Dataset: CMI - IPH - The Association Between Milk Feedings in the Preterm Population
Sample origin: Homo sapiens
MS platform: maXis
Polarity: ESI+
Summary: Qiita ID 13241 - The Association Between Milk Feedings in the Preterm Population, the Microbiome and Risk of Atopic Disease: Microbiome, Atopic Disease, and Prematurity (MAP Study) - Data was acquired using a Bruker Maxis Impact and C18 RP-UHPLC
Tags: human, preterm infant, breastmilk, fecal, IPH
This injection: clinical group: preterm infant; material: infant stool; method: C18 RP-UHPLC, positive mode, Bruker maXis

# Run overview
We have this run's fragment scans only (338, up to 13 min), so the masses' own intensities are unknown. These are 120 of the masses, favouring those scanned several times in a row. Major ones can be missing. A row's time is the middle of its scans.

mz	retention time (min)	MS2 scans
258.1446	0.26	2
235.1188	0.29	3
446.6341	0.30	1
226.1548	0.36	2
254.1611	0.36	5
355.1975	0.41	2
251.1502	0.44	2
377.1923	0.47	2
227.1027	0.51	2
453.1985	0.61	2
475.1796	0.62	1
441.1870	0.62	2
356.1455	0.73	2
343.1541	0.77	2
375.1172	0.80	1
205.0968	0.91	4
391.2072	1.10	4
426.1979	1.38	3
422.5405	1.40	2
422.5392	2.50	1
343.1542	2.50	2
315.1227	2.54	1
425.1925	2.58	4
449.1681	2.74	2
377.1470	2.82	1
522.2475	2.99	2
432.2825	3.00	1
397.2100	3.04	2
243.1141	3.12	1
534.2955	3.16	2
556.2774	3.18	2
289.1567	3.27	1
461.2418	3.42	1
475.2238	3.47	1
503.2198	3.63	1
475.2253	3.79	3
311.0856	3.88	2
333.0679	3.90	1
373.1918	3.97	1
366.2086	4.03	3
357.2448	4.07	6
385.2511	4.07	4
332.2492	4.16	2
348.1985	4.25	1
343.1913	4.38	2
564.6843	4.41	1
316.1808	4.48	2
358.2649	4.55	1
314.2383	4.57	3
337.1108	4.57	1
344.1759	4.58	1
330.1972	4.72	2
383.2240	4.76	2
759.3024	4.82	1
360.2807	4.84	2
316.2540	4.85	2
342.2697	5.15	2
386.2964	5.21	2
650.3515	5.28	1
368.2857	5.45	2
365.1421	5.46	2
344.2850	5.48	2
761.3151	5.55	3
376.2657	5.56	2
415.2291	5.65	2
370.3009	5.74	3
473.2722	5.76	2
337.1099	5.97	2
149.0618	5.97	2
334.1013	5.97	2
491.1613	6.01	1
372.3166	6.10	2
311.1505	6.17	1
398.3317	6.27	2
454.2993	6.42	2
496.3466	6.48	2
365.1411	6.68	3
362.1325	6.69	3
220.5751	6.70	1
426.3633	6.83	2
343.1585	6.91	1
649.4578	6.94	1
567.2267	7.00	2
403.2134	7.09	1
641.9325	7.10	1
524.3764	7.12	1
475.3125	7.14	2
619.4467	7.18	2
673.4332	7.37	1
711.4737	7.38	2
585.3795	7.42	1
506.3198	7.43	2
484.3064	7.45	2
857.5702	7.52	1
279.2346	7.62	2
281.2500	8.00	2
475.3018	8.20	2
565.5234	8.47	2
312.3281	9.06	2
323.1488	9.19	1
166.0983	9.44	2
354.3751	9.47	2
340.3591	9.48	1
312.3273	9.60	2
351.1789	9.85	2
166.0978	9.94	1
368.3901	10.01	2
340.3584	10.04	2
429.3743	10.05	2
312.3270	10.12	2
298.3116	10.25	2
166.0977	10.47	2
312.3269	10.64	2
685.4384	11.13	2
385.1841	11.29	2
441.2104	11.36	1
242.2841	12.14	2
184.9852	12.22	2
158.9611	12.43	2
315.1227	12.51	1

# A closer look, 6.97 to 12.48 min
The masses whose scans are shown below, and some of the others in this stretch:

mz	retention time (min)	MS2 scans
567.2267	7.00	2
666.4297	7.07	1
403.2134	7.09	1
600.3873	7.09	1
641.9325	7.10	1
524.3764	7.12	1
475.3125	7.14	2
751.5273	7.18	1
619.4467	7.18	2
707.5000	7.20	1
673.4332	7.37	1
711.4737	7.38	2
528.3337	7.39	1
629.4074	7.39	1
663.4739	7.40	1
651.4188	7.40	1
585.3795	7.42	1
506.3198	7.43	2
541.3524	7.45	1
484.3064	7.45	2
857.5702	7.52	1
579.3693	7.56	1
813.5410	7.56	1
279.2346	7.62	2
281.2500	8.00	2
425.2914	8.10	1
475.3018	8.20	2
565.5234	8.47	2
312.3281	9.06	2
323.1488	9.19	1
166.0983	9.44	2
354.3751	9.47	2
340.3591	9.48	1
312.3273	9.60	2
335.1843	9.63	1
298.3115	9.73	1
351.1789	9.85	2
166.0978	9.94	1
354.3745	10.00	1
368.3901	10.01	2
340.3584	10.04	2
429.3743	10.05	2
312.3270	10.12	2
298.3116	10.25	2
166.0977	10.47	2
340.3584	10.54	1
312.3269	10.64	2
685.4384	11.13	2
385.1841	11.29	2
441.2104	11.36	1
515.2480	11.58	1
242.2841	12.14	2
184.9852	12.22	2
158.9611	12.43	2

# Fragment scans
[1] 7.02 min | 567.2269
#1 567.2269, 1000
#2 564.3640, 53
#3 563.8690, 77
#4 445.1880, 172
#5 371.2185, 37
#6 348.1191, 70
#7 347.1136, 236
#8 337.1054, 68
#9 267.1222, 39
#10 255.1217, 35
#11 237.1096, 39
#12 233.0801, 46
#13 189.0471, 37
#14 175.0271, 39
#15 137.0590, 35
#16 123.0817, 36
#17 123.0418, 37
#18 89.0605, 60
Fragments with one fitting formula: 123.0817 C8H11O+, 89.0605 C4H9O2+.

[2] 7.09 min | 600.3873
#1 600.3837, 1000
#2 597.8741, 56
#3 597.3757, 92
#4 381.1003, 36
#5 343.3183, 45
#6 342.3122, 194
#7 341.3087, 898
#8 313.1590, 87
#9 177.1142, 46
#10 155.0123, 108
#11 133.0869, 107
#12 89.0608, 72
Tentative composition C28H59NO10P+.

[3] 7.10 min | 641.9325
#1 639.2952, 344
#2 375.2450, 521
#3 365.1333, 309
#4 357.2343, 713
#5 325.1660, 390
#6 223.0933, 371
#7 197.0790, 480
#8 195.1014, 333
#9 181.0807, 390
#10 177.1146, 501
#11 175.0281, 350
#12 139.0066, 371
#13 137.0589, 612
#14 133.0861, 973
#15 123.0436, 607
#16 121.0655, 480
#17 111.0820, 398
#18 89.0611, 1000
Fragments with one fitting formula: 121.0655 C8H9O+.

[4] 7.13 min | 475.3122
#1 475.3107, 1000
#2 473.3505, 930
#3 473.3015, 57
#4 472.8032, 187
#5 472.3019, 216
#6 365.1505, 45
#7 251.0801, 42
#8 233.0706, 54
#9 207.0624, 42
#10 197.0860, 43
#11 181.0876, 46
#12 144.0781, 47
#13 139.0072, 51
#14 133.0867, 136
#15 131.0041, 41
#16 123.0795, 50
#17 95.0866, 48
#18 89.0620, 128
Fragments with one fitting formula: 133.0867 C6H13O3+, 95.0866 C7H11+.

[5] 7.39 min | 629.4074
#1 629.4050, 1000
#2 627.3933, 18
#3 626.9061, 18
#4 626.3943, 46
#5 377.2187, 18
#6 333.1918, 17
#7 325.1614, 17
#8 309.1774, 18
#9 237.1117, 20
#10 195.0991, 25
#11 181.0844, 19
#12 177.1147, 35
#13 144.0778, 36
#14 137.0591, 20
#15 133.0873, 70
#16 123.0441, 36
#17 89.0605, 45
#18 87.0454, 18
Fragments with one fitting formula: 89.0605 C4H9O2+.

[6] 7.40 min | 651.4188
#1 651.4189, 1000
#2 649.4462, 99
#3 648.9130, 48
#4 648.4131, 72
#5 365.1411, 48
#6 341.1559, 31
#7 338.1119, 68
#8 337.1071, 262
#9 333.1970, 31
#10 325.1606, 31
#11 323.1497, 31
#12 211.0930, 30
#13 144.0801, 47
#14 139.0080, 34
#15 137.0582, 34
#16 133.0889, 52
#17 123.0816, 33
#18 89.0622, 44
Fragments with one fitting formula: 123.0816 C8H11O+.

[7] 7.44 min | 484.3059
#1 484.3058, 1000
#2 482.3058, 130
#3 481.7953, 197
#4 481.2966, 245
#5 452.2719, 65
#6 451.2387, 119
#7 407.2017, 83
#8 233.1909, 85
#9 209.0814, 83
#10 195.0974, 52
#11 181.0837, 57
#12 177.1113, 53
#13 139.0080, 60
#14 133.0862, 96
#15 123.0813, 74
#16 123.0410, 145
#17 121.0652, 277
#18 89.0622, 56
Fragments with one fitting formula: 123.0813 C8H11O+.

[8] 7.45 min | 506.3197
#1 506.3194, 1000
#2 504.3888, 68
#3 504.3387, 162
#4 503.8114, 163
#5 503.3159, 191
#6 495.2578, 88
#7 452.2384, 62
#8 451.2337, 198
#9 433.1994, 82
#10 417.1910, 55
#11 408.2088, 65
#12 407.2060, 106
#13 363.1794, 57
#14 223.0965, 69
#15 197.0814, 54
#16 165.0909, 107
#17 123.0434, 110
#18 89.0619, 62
Not annotated.

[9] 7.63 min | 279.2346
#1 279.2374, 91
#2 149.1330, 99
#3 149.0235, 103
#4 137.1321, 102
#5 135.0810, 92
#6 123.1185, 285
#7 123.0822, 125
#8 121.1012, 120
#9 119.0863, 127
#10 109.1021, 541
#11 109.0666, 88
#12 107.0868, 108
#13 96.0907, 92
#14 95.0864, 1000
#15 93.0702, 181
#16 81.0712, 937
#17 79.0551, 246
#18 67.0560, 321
Fragments with one fitting formula: 119.0863 C9H11+, 109.1021 C8H13+, 107.0868 C8H11+, 95.0864 C7H11+, 79.0551 C6H7+.

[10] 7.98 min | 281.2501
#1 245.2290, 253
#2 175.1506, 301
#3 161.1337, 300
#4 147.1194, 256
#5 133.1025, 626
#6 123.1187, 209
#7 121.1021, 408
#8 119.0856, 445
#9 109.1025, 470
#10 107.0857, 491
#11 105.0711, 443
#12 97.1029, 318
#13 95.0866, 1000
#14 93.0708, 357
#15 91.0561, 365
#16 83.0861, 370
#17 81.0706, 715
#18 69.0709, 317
Ion formula C18H33O2+; adduct and structure open. (p = 1.00). Class: Fatty Acyls.
Peak assignments:
- 69.0709: C5H9+
- 81.0706: C6H9+
- 83.0861: C6H11+
- 93.0708: C7H9+
- 95.0866: C7H11+
- 105.0711: C8H9+
- 107.0857: C8H11+
- 109.1025: C8H13+
- 119.0856: C9H11+
- 121.1021: C9H13+
- 133.1025: C10H13+

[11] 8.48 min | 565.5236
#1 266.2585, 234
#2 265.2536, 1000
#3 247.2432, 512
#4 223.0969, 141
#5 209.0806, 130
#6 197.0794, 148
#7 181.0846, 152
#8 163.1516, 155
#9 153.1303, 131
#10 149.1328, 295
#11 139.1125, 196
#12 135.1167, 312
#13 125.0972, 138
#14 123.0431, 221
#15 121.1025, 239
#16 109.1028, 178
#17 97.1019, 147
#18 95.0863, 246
Ion formula C36H69O4+; adduct and structure open. (p = 0.97). Class: Fatty Acyls. A better scan would help confirm this.
Peak assignments:
- 95.0863: C7H11+
- 97.1019: C7H13+
- 121.1025: C9H13+
- 125.0972: C8H13O+
- 135.1167: C10H15+
- 139.1125: C9H15O+
- 149.1328: C11H17+
- 247.2432: C18H31+
- 265.2536: C18H33O+

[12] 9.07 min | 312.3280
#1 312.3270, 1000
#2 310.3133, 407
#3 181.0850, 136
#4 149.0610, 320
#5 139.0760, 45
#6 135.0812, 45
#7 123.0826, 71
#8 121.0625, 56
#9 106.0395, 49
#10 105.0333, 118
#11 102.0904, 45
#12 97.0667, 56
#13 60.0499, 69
Tentative composition C20H42NO+. A better scan would help confirm this.

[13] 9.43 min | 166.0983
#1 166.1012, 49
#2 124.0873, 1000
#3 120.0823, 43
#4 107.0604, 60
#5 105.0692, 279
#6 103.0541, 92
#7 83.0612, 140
Tentative composition C8H12N3O+. (p = 0.63).
Peak assignments:
- 83.0612: C4H7N2+ loss of C4H5NO
- 107.0604: C6H7N2+ loss of C2H5NO
- 124.0873: C6H10N3+ loss of C2H2O

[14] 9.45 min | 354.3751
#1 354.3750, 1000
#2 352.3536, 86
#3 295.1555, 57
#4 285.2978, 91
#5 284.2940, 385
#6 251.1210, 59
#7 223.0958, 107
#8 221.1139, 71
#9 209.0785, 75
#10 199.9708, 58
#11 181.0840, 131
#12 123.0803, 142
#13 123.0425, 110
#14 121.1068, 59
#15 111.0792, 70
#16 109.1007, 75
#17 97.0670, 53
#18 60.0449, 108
Ion formula C23H48NO+; adduct and structure open. A better scan would help confirm this.

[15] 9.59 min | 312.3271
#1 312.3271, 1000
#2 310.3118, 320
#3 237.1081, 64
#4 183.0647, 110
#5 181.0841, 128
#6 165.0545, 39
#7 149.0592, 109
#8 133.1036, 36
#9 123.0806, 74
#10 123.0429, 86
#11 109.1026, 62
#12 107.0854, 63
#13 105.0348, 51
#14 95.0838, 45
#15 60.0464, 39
Tentative composition C20H42NO+.

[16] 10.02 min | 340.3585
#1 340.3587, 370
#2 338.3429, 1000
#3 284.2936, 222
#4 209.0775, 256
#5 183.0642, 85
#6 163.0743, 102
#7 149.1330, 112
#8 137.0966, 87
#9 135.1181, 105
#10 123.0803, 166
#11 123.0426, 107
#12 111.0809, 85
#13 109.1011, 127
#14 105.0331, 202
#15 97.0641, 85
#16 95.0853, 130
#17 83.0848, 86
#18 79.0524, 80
Likely formula C22H45NO ([M+H]+, ion C22H46NO+).

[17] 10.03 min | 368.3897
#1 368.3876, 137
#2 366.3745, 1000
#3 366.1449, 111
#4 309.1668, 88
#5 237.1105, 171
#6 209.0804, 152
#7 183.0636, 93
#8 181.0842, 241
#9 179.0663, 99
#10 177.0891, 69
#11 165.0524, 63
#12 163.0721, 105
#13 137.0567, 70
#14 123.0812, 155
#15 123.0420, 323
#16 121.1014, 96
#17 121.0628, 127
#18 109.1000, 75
Fragments with one fitting formula: 123.0812 C8H11O+, 121.1014 C9H13+.

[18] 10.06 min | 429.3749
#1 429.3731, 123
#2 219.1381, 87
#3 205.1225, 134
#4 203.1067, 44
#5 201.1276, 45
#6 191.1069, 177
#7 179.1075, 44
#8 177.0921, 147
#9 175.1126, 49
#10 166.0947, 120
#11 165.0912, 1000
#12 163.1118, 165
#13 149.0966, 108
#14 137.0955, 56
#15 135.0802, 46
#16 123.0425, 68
Ion formula C29H49O2+; adduct and structure open. (p = 0.99). Class: Prenol lipids.
Peak assignments:
- 135.0802: C9H11O+
- 137.0955: C9H13O+
- 149.0966: C10H13O+
- 163.1118: C11H15O+
- 165.0912: C10H13O2+
- 175.1126: C12H15O+
- 177.0921: C11H13O2+
- 179.1075: C11H15O2+
- 191.1069: C12H15O2+
- 201.1276: C14H17O+
- 203.1067: C13H15O2+
- 205.1225: C13H17O2+
- 219.1381: C14H19O2+
- 429.3731: C29H49O2+ (precursor)
Chance of each structure:
- Cc1c(C)c2c(c(C)c1O)C=CC(C)(CCCC(C)CCCC(C)CCCC(C)C)O2 as [M+H]+ (12%)
- Tocopherylquinone, CC1=C(C)C(=O)C(CCC(C)(O)CCCC(C)CCCC(C)CCCC(C)C)=C(C)C1=O as [M+H-H2O]+ (9%)
- Cc1c(C)c2c(c(C)c1O)CCC(C)(CCCC(C)CCCC(C)CCCC(C)(C)O)O2 as [M+H-H2O]+ (4%)
- 13-hydroxy-alpha-tocopherol, Cc1c(C)c2c(c(C)c1O)CCC(C)(CCCC(C)CCCC(C)CCCC(C)CO)O2 as [M+H-H2O]+ (3%)
- something else (72%)

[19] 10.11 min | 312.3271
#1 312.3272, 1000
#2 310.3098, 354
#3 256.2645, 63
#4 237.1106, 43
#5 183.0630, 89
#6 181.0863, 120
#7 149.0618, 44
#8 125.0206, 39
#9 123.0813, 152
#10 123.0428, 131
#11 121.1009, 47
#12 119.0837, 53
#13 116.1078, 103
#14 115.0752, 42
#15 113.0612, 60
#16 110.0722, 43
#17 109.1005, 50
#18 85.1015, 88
Tentative composition C20H42NO+. A better scan would help confirm this.

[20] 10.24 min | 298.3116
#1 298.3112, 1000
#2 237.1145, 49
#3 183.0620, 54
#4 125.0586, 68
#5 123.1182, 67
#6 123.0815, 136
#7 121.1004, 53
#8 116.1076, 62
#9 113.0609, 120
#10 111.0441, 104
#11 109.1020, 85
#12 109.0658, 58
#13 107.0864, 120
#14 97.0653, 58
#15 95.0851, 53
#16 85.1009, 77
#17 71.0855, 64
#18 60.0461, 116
Tentative composition C19H40NO+. A better scan would help confirm this.

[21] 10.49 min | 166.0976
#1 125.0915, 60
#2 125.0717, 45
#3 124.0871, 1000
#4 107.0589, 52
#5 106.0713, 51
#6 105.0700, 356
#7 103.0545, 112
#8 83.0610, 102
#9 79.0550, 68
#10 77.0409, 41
Tentative composition C8H12N3O+. (p = 0.63).
Peak assignments:
- 79.0550: C6H7+ loss of C2H5N3O
- 83.0610: C4H7N2+ loss of C4H5NO
- 124.0871: C6H10N3+ loss of C2H2O
- 125.0717: C6H9N2O+ loss of C2H3N

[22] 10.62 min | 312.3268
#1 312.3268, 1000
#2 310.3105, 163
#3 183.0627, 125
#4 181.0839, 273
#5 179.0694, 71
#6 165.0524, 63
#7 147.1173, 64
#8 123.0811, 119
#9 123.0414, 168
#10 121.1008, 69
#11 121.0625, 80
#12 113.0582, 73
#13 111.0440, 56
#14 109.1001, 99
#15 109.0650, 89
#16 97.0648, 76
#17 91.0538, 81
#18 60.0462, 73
Tentative composition C20H42NO+.

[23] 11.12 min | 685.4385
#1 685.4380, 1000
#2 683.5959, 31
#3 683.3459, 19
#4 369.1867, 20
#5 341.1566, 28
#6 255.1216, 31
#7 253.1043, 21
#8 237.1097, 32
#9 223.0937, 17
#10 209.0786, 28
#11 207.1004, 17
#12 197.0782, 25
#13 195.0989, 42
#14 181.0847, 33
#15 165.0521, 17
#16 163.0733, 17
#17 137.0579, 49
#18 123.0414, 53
Tentative composition C42H63NaO4P+. This ion alone may not settle the call.

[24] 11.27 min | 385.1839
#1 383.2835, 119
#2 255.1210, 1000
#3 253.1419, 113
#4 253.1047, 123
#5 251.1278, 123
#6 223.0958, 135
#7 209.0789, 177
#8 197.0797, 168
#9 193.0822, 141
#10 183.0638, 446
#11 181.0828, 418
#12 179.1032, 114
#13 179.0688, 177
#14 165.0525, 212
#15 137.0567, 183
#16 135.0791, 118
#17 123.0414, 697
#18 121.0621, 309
Tentative composition C17H30NaO8+. (p = 0.60).
Peak assignments:
- 121.0621: C6H10NaO+
- 123.0414: C5H8NaO2+
- 135.0791: C7H12NaO+
- 137.0567: C6H10NaO2+
- 165.0525: C7H10NaO3+
- 179.0688: C8H12NaO3+
- 181.0828: C8H14NaO3+
- 183.0638: C7H12NaO4+
- 197.0797: C8H14NaO4+
- 209.0789: C9H14NaO4+
- 223.0958: C10H16NaO4+
- 251.1278: C14H19O4+
- 253.1047: C11H18NaO5+
- 253.1419: C12H22NaO4+
- 255.1210: C11H20NaO5+

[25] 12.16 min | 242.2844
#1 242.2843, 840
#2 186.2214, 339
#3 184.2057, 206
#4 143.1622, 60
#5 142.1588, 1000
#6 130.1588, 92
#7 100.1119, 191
[M]+ of C16H36N: Tetrabutylammonium, CCCC[N+](CCCC)(CCCC)CCCC. (p = 0.97). Class: Organonitrogen compounds.
Peak assignments:
- 100.1119: C6H14N+
- 130.1588: C8H20N+
- 142.1588: C9H20N+
- 184.2057: C12H26N+ loss of C4H10
- 186.2214: C12H28N+ loss of C4H8
- 242.2843: C16H36N+ (precursor)
Chance of each structure for C16H36N [M]+:
- Tetrabutylammonium, CCCC[N+](CCCC)(CCCC)CCCC (97%)
- something else (3%)

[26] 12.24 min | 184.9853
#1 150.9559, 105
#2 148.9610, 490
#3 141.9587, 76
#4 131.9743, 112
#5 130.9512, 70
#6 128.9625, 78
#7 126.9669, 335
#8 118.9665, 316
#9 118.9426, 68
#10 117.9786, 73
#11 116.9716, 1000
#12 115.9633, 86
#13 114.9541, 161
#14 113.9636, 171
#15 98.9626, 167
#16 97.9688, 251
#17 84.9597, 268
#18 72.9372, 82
Likely inorganic or metal-containing ion. (p = 0.80)

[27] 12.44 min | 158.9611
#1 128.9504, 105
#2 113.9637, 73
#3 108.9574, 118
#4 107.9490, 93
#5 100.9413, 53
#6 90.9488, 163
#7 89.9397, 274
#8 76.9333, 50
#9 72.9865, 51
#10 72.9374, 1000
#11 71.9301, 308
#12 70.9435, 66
Likely inorganic or metal-containing ion. (p = 0.80)

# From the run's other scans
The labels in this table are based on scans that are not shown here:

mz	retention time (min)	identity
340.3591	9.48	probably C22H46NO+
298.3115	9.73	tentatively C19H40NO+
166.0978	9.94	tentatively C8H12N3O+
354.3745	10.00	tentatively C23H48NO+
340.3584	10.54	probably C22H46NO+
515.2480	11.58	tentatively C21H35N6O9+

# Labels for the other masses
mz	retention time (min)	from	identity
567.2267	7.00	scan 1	unlabelled
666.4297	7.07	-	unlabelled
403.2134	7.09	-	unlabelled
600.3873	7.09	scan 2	tentatively C28H59NO10P+
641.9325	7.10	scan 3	unlabelled
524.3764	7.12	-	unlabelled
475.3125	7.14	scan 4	unlabelled
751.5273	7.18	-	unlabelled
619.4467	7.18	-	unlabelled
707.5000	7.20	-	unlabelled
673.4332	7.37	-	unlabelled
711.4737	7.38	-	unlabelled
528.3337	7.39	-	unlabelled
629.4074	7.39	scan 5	unlabelled
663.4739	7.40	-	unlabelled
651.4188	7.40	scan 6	unlabelled
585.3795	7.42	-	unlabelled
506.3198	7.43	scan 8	unlabelled
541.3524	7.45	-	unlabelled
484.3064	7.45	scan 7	unlabelled
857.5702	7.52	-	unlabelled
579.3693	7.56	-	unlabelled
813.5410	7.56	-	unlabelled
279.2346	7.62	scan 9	unlabelled
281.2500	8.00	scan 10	C18H33O2+
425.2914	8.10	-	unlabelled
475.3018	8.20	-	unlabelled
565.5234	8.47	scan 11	probably C36H69O4+
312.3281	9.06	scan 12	tentatively C20H42NO+
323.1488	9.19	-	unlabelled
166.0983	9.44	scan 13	tentatively C8H12N3O+
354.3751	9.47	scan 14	probably C23H48NO+
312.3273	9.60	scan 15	tentatively C20H42NO+
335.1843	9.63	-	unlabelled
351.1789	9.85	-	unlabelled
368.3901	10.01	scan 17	unlabelled
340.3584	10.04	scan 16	probably C22H45NO [M+H]+
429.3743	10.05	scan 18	C29H49O2+
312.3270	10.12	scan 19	tentatively C20H42NO+
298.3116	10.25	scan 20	tentatively C19H40NO+
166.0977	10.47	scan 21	tentatively C8H12N3O+
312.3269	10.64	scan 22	tentatively C20H42NO+
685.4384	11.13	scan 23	tentatively C42H63NaO4P+
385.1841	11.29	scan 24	tentatively C17H30NaO8+
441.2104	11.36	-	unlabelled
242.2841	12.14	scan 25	Tetrabutylammonium, C16H36N [M]+, usually a lab contaminant
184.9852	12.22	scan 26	probably an inorganic or metal-containing ion
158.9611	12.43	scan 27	probably an inorganic or metal-containing ion